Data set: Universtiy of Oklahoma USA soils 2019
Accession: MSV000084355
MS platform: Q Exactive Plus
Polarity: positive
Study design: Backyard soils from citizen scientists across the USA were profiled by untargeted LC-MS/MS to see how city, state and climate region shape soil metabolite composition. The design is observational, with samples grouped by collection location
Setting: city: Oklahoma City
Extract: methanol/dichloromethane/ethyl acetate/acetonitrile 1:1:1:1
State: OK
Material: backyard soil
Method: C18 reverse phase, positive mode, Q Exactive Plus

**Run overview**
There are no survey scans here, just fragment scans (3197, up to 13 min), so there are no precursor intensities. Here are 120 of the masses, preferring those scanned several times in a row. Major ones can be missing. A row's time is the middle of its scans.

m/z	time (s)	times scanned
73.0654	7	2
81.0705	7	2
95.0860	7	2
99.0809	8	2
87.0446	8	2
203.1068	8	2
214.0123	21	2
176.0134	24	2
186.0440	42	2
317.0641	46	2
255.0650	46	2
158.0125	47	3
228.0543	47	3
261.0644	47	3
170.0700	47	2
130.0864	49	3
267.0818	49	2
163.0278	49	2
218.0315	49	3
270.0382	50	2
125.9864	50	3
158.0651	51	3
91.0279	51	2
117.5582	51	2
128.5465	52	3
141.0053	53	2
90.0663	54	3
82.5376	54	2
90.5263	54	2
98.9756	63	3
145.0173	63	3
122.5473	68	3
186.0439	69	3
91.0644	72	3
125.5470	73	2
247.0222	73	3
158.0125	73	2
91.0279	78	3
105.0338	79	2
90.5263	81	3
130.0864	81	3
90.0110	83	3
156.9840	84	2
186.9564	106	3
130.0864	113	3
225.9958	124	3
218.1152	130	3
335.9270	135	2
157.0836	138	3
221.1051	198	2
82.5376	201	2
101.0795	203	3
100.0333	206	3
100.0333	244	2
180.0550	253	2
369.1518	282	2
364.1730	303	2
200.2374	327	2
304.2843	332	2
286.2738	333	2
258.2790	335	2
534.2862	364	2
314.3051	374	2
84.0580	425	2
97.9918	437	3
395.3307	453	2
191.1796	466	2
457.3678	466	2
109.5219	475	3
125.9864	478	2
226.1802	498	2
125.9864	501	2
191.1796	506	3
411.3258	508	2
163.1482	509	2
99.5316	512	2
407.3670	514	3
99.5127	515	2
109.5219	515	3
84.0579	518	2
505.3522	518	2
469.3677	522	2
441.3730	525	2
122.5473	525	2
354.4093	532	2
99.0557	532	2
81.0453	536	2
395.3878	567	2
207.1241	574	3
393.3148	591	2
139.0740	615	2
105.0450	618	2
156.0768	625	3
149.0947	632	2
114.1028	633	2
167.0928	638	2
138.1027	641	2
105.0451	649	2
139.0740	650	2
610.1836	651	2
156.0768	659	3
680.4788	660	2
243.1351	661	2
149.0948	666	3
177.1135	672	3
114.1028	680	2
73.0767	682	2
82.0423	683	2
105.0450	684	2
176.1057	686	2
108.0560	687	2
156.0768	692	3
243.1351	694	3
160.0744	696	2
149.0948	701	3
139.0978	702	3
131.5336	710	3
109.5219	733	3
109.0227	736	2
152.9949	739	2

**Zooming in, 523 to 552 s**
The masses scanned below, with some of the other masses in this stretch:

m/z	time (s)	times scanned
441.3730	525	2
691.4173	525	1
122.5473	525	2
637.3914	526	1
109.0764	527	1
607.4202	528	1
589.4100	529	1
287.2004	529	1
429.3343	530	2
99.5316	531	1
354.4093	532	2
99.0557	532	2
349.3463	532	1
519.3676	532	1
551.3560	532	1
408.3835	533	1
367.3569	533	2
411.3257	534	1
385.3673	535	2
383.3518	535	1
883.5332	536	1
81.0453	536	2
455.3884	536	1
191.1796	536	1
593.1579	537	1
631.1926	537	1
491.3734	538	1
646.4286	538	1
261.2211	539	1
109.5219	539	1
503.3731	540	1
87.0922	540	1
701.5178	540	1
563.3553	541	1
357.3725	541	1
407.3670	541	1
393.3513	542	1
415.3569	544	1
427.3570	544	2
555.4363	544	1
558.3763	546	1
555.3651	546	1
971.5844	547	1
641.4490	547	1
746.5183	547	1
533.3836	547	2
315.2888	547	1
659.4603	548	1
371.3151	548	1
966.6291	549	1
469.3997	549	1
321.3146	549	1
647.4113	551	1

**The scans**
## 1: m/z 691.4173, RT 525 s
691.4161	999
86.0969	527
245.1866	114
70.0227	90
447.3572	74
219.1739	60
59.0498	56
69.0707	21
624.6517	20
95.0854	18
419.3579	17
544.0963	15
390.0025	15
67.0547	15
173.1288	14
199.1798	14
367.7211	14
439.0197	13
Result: Small ions: 86.0969 C5H12N+, 59.0498 C3H7O+. Tentative formulas, best first: C37H59N2O10+ 0.08. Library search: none.

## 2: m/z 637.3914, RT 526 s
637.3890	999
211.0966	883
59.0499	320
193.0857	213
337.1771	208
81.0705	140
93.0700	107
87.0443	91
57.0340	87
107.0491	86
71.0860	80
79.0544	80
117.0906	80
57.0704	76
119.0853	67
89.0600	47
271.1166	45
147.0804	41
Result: Small ions: 119.0853 C9H11+, 107.0491 C7H7O+, 93.0700 C7H9+, 89.0600 C4H9O2+, 87.0443 C4H7O2+, 81.0705 C6H9+, 79.0544 C6H7+, 71.0860 C5H11+, 57.0704 C4H9+, 57.0340 C3H5O+. Formula: undetermined. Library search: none.

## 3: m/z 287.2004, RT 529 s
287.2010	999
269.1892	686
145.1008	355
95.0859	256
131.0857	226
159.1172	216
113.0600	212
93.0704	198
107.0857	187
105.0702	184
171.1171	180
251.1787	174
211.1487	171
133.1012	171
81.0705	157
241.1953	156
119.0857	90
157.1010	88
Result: Ion formula C19H27O2+; adduct and structure open.
Ranked candidates for C19H26O2 [M+H]+:
CC12CCC3C(CC=C4CCCCC43C)C1CC(=O)C2=O, p=0.06
CC12CCC3C(CC=C4CCCC(=O)C43C)C1CCC2=O, p=0.04
something else, p=0.90
Assigned peaks:
81.0705: C6H9+
93.0704: C7H9+
95.0859: C7H11+
105.0702: C8H9+
107.0857: C8H11+
113.0600: C6H9O2+
119.0857: C9H11+
131.0857: C10H11+
133.1012: C10H13+
145.1008: C11H13+
157.1010: C12H13+
159.1172: C12H15+
171.1171: C13H15+
211.1487: C16H19+
241.1953: C18H25+
287.2010: C19H27O2+ (precursor)

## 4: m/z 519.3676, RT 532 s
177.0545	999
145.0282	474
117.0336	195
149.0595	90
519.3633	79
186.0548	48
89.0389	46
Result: Best ion formula, uncertain: C31H51O6+.
Assigned peaks:
89.0389: C7H5+
117.0336: C8H5O+
145.0282: C9H5O2+
149.0595: C9H9O2+
177.0545: C10H9O3+
519.3633: C31H51O6+ (precursor)

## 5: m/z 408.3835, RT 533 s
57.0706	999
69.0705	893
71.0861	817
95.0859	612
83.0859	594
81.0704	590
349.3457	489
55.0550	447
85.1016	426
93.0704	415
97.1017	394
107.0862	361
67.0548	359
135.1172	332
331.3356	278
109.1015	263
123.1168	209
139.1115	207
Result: Small ions: 135.1172 C10H15+, 123.1168 C9H15+, 109.1015 C8H13+, 107.0862 C8H11+, 97.1017 C7H13+, 95.0859 C7H11+, 93.0704 C7H9+, 85.1016 C6H13+, 83.0859 C6H11+, 81.0704 C6H9+, 71.0861 C5H11+, 69.0705 C5H9+, 67.0548 C5H7+. Formula: undetermined. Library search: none.

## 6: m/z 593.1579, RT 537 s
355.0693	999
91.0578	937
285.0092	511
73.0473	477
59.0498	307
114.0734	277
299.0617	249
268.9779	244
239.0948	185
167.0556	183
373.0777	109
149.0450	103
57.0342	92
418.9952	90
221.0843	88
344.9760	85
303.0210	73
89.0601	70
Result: Likely siloxane background ion.

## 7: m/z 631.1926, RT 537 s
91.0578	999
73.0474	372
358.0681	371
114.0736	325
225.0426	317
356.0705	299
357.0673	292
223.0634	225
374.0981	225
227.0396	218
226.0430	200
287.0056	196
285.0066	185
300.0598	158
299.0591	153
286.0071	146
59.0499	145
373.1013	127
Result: Small ions: 59.0499 C3H7O+. Formula: undetermined. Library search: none.

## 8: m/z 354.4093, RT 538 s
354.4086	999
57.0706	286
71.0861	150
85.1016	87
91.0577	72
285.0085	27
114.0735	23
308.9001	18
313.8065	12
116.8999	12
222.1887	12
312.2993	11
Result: Ion formula C24H52N+; adduct and structure open.
Assigned peaks:
57.0706: C4H9+
71.0861: C5H11+
85.1016: C6H13+
354.4086: C24H52N+ (precursor)

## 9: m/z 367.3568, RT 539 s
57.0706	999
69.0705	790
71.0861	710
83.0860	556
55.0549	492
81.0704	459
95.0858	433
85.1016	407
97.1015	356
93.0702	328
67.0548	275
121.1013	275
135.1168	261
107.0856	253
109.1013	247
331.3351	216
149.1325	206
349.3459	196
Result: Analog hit: FA 18:1 | [M+H]+ | delta +84.0939 | +C6H12. That gives C24H46O2 ([M+H]+). Probably C6H12 more (longer chain); the site is not known. The scaffold is a hypothesis.
Assigned peaks:
55.0549: C4H7+
57.0706: C4H9+
67.0548: C5H7+
69.0705: C5H9+
71.0861: C5H11+
81.0704: C6H9+
83.0860: C6H11+
85.1016: C6H13+
93.0702: C7H9+
95.0858: C7H11+
97.1015: C7H13+
107.0856: C8H11+
109.1013: C8H13+
121.1013: C9H13+
135.1168: C10H15+
149.1325: C11H17+
331.3351: C24H43+
349.3459: C24H45O+

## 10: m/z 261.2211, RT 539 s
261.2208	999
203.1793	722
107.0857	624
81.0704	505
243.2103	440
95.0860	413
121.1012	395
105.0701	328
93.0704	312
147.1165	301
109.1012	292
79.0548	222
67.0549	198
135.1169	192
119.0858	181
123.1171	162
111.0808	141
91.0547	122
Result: Ion formula C18H29O+; adduct and structure open.
Assigned peaks:
67.0549: C5H7+
79.0548: C6H7+
81.0704: C6H9+
91.0547: C7H7+
93.0704: C7H9+
95.0860: C7H11+
105.0701: C8H9+
107.0857: C8H11+
109.1012: C8H13+
111.0808: C7H11O+
119.0858: C9H11+
121.1012: C9H13+
123.1171: C9H15+
135.1169: C10H15+
147.1165: C11H15+
203.1793: C15H23+
243.2103: C18H27+
261.2208: C18H29O+ (precursor)

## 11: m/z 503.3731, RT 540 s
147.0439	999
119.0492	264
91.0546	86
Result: Best ion formula, uncertain: C31H51O5+.
Assigned peaks:
91.0546: C7H7+
119.0492: C8H7O+
147.0439: C9H7O2+

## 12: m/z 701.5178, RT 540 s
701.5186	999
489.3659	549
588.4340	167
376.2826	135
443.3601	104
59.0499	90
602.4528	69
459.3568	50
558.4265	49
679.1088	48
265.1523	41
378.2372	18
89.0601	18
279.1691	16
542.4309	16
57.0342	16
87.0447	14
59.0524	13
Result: Best ion formula, uncertain: C38H70N4NaO6+.
Assigned peaks:
59.0499: C3H7O+
265.1523: C12H22N2NaO3+
376.2826: C21H39NNaO3+
588.4340: C32H59N3NaO5+
701.5186: C38H70N4NaO6+ (precursor)

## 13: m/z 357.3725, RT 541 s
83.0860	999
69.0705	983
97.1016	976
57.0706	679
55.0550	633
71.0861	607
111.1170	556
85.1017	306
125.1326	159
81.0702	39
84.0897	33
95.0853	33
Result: C23H49O2+; most likely C23H48O2 as [M+H]+. No structure assigned.
Ranked candidates for C23H48O2 [M+H]+:
tricosane-1,13-diol, CCCCCCCCCCC(O)CCCCCCCCCCCCO, p=0.09
tricosane-1,12-diol, CCCCCCCCCCCC(O)CCCCCCCCCCCO, p=0.08
tricosane-1,23-diol, OCCCCCCCCCCCCCCCCCCCCCCCO, p=0.04
something else, p=0.79
Assigned peaks:
55.0550: C4H7+
57.0706: C4H9+
69.0705: C5H9+
71.0861: C5H11+
83.0860: C6H11+
85.1017: C6H13+
97.1016: C7H13+
111.1170: C8H15+
125.1326: C9H17+

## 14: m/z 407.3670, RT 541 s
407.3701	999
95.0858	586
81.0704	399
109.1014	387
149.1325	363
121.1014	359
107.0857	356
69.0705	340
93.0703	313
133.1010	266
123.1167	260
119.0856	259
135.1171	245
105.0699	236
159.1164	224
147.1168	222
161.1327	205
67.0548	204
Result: Ion formula C30H47+; adduct and structure open.
Assigned peaks:
67.0548: C5H7+
69.0705: C5H9+
81.0704: C6H9+
93.0703: C7H9+
95.0858: C7H11+
105.0699: C8H9+
107.0857: C8H11+
109.1014: C8H13+
119.0856: C9H11+
121.1014: C9H13+
123.1167: C9H15+
133.1010: C10H13+
135.1171: C10H15+
147.1168: C11H15+
149.1325: C11H17+
159.1164: C12H15+
161.1327: C12H17+
407.3701: C30H47+ (precursor)

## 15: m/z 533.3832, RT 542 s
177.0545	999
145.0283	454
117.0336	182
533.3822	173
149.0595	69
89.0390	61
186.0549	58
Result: [M+H]+ of C32H52O6; probably COc1cc(C=CC(=O)OCCCCCCCCCCCCCCCCCCCCCC(=O)O)ccc1O or a near isomer.
Assigned peaks:
89.0390: C7H5+
117.0336: C8H5O+
145.0283: C9H5O2+
149.0595: C9H9O2+
177.0545: C10H9O3+
533.3822: C32H53O6+ (precursor)

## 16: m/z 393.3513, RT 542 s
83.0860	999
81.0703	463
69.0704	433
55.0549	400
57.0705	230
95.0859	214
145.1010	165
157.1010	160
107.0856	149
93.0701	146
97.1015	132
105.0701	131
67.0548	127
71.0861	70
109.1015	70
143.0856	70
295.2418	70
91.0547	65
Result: Tentative formulas, best first: C29H45+ 0.89. Assuming C29H45+: fragment formulas: 295.2418 C22H31+, 157.1010 C12H13+, 145.1010 C11H13+, 143.0856 C11H11+, 109.1015 C8H13+, 107.0856 C8H11+, 105.0701 C8H9+, 97.1015 C7H13+, 95.0859 C7H11+, 93.0701 C7H9+, 91.0547 C7H7+, 83.0860 C6H11+, 81.0703 C6H9+, 71.0861 C5H11+, 69.0704 C5H9+, 67.0548 C5H7+, 57.0705 C4H9+, 55.0549 C4H7+. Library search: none.

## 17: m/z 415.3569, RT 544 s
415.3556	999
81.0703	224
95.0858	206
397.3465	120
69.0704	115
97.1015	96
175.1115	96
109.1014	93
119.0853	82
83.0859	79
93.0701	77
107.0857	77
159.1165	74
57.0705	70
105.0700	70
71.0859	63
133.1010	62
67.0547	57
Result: C28H47O2+; most likely C28H46O2 as [M+H]+. No structure assigned. Likely class: Steroids and steroid derivatives.
Ranked candidates for C28H46O2 [M+H]+:
7-Ketocampesterol, CC(C)C(C)CCC(C)C1CCC2C3C(=O)C=C4CC(O)CCC4(C)C3CCC12C, p=0.12
CC(C)C(C)CCC(C)C1CCC2C3C(C=O)=C4CC(O)CCC4(C)C3CCC12C, p=0.10
5a-Campestan-3,6-dion, CC(C)C(C)CCC(C)C1CCC2C3CC(=O)C4CC(=O)CCC4(C)C3CCC12C, p=0.04
CCC(CCCC1CCC2C3C(=O)C=C4CC(O)CCC4(C)C3CCC12C)C(C)C, p=0.04
CC(CCCC(C)(C)C)C1CCC2C3C(=O)C=C4CC(O)CCC4(C)C3CCC12C, p=0.03
something else, p=0.67
Assigned peaks:
57.0705: C4H9+
67.0547: C5H7+
69.0704: C5H9+
71.0859: C5H11+
81.0703: C6H9+
83.0859: C6H11+
93.0701: C7H9+
95.0858: C7H11+
97.1015: C7H13+
105.0700: C8H9+
107.0857: C8H11+
109.1014: C8H13+
119.0853: C9H11+
133.1010: C10H13+
159.1165: C12H15+
175.1115: C12H15O+
397.3465: C28H45O+
415.3556: C28H47O2+ (precursor)

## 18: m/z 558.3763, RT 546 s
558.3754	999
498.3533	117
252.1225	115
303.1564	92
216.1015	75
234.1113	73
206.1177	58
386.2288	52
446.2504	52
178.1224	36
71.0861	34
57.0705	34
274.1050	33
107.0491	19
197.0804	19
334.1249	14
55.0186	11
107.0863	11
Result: Small ions: 107.0491 C7H7O+, 71.0861 C5H11+, 57.0705 C4H9+. Formula: undetermined. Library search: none.

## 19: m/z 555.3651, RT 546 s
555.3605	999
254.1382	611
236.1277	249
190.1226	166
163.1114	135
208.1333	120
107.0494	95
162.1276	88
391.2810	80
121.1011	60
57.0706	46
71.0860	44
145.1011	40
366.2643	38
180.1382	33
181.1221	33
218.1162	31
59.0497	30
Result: Appears at about the same time as scan 15, and the two masses fit one molecule, C32H52O6, as [M+H]+ there and [M+Na]+ here. Going by this scan only: Small ions: 162.1276 C11H16N+, 145.1011 C11H13+, 121.1011 C9H13+, 107.0494 C7H7O+, 71.0860 C5H11+. Tentative formulas, best first: C29H51N2O8+ 0.14. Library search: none.

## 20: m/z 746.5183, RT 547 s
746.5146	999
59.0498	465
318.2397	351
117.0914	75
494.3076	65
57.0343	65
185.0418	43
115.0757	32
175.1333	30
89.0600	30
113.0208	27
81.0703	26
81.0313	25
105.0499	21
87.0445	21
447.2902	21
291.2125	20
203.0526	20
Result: Small ions: 117.0914 C6H13O2+, 115.0757 C6H11O2+, 89.0600 C4H9O2+, 81.0703 C6H9+, 59.0498 C3H7O+. Tentative formulas, best first: C41H73NNaO9+ 0.26. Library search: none.

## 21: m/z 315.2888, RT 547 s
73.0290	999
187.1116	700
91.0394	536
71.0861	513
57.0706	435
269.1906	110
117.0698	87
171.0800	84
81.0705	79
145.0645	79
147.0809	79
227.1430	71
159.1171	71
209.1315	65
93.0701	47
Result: C19H39O3+; most likely C19H38O3 as [M+H]+. No structure assigned.
Ranked candidates for C19H38O3 [M+H]+:
hexadecyl 3-hydroxypropanoate, CCCCCCCCCCCCCCCCOC(=O)CCO, p=0.20
hexadecyl 2-hydroxypropanoate, CCCCCCCCCCCCCCCCOC(=O)C(C)O, p=0.06
something else, p=0.74
Assigned peaks:
57.0706: C4H9+
71.0861: C5H11+
73.0290: C3H5O2+
81.0705: C6H9+
91.0394: C3H7O3+
93.0701: C7H9+

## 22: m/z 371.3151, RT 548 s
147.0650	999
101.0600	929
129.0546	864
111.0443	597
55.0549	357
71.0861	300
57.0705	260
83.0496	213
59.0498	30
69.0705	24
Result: Neutral formula C22H42O4 ([M+H]+); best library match Di(2-ethylhexyl) adipate, SMILES CCCCC(CC)COC(=O)CCCCC(=O)OCC(CC)CCCC.
Assigned peaks:
55.0549: C4H7+
57.0705: C4H9+ (piece *CCCC)
71.0861: C5H11+
83.0496: C5H7O+
101.0600: C5H9O2+
111.0443: C6H7O2+
129.0546: C6H9O3+
147.0650: C6H11O4+

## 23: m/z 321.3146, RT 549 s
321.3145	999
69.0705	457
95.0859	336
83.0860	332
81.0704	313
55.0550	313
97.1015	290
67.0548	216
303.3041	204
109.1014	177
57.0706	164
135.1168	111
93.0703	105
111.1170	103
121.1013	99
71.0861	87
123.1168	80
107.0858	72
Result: Ion formula C22H41O+; adduct and structure open.
Assigned peaks:
55.0550: C4H7+
57.0706: C4H9+
67.0548: C5H7+
69.0705: C5H9+
71.0861: C5H11+
81.0704: C6H9+
83.0860: C6H11+
93.0703: C7H9+
95.0859: C7H11+
97.1015: C7H13+
107.0858: C8H11+
109.1014: C8H13+
111.1170: C8H15+
121.1013: C9H13+
123.1168: C9H15+
135.1168: C10H15+
303.3041: C22H39+
321.3145: C22H41O+ (precursor)

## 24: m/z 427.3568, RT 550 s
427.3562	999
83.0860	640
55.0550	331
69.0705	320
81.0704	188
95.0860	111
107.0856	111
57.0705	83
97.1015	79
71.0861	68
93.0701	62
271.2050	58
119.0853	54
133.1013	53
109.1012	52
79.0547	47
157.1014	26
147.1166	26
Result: C29H47O2+; most likely C29H46O2 as [M+H]+. No structure assigned.
Ranked candidates for C29H46O2 [M+H]+:
6-Hydroxystigmasta-4,22-dien-3-one, CCC(C=CC(C)C1CCC2C3CC(O)C4=CC(=O)CCC4(C)C3CCC12C)C(C)C, p=0.10
7-Oxostigmasterol, CCC(C=CC(C)C1CCC2C3C(=O)C=C4CC(O)CCC4(C)C3CCC12C)C(C)C, p=0.10
CCC(C=CC(C)C1CCC2C3CC(=O)C4CC5OC5CC4(C)C3CCC12C)C(C)C, p=0.07
CCC(C=CC(C)C1CCC2C3CC=C4CC(O)CC(=O)C4(C)C3CCC12C)C(C)C, p=0.04
something else, p=0.69
Assigned peaks:
55.0550: C4H7+
57.0705: C4H9+
69.0705: C5H9+
71.0861: C5H11+
79.0547: C6H7+
81.0704: C6H9+
83.0860: C6H11+
93.0701: C7H9+
95.0860: C7H11+
97.1015: C7H13+
107.0856: C8H11+
109.1012: C8H13+
119.0853: C9H11+
133.1013: C10H13+
147.1166: C11H15+
157.1014: C12H13+
271.2050: C19H27O+
427.3562: C29H47O2+ (precursor)

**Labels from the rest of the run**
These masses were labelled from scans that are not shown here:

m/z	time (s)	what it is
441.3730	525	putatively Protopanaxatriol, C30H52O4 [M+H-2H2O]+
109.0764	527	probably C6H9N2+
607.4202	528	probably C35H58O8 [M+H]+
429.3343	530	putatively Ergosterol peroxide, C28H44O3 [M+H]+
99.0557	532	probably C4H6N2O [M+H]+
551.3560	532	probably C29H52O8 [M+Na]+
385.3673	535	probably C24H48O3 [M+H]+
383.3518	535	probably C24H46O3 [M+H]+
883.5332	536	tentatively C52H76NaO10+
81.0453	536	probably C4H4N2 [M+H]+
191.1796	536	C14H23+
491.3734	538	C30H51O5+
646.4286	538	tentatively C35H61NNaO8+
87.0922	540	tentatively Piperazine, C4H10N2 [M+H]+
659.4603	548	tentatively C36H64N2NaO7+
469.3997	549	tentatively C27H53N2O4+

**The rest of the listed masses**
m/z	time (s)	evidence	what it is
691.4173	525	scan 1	unknown
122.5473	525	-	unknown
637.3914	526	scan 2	unknown
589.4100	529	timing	probably [M+H-H2O]+ of the molecule that gives 607.4202 (C35H58O8)
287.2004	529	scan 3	C19H27O2+
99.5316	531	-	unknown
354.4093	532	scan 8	C24H52N+
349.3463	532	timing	probably [M+H-2H2O]+ of the molecule that gives 385.3673 (C24H48O3)
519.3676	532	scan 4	tentatively C31H51O6+
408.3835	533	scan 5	unknown
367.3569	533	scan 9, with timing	probably [M+H-H2O]+ of the molecule that gives 385.3673 (C24H48O3)
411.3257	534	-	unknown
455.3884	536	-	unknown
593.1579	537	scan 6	probably a siloxane background ion
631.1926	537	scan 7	unknown
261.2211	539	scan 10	C18H29O+
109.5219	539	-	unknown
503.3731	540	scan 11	tentatively C31H51O5+
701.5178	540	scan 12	tentatively C38H70N4NaO6+
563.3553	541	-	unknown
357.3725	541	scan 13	probably C23H48O2 [M+H]+
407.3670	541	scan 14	C30H47+
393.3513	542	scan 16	unknown
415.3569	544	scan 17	probably C28H46O2 [M+H]+
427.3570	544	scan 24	probably C29H46O2 [M+H]+
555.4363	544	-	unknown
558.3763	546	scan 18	unknown
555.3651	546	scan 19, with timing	probably [M+Na]+ of the molecule that gives 533.3836 (C32H52O6)
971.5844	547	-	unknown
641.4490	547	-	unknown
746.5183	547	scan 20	unknown
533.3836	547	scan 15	likely COc1cc(C=CC(=O)OCCCCCCCCCCCCCCCCCCCCCC(=O)O)ccc1O or an isomer, C32H52O6 [M+H]+
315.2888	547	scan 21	probably C19H38O3 [M+H]+
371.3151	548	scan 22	putatively Di(2-ethylhexyl) adipate, C22H42O4 [M+H]+, usually a lab contaminant
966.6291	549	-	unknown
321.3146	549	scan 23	C22H41O+
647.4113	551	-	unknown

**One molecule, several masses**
- At 528 s, 2 masses probably come from one molecule, C35H58O8: 607.4202 [M+H]+ and 589.4100 [M+H-H2O]+.
- At 535 s, 3 masses probably come from one molecule, C24H48O3: 385.3673 [M+H]+, 367.3569 [M+H-H2O]+ and 349.3463 [M+H-2H2O]+.
- At 547 s, 2 masses probably come from one molecule, likely COc1cc(C=CC(=O)OCCCCCCCCCCCCCCCCCCCCCC(=O)O)ccc1O or an isomer (C32H52O6): 533.3836 [M+H]+ and 555.3651 [M+Na]+.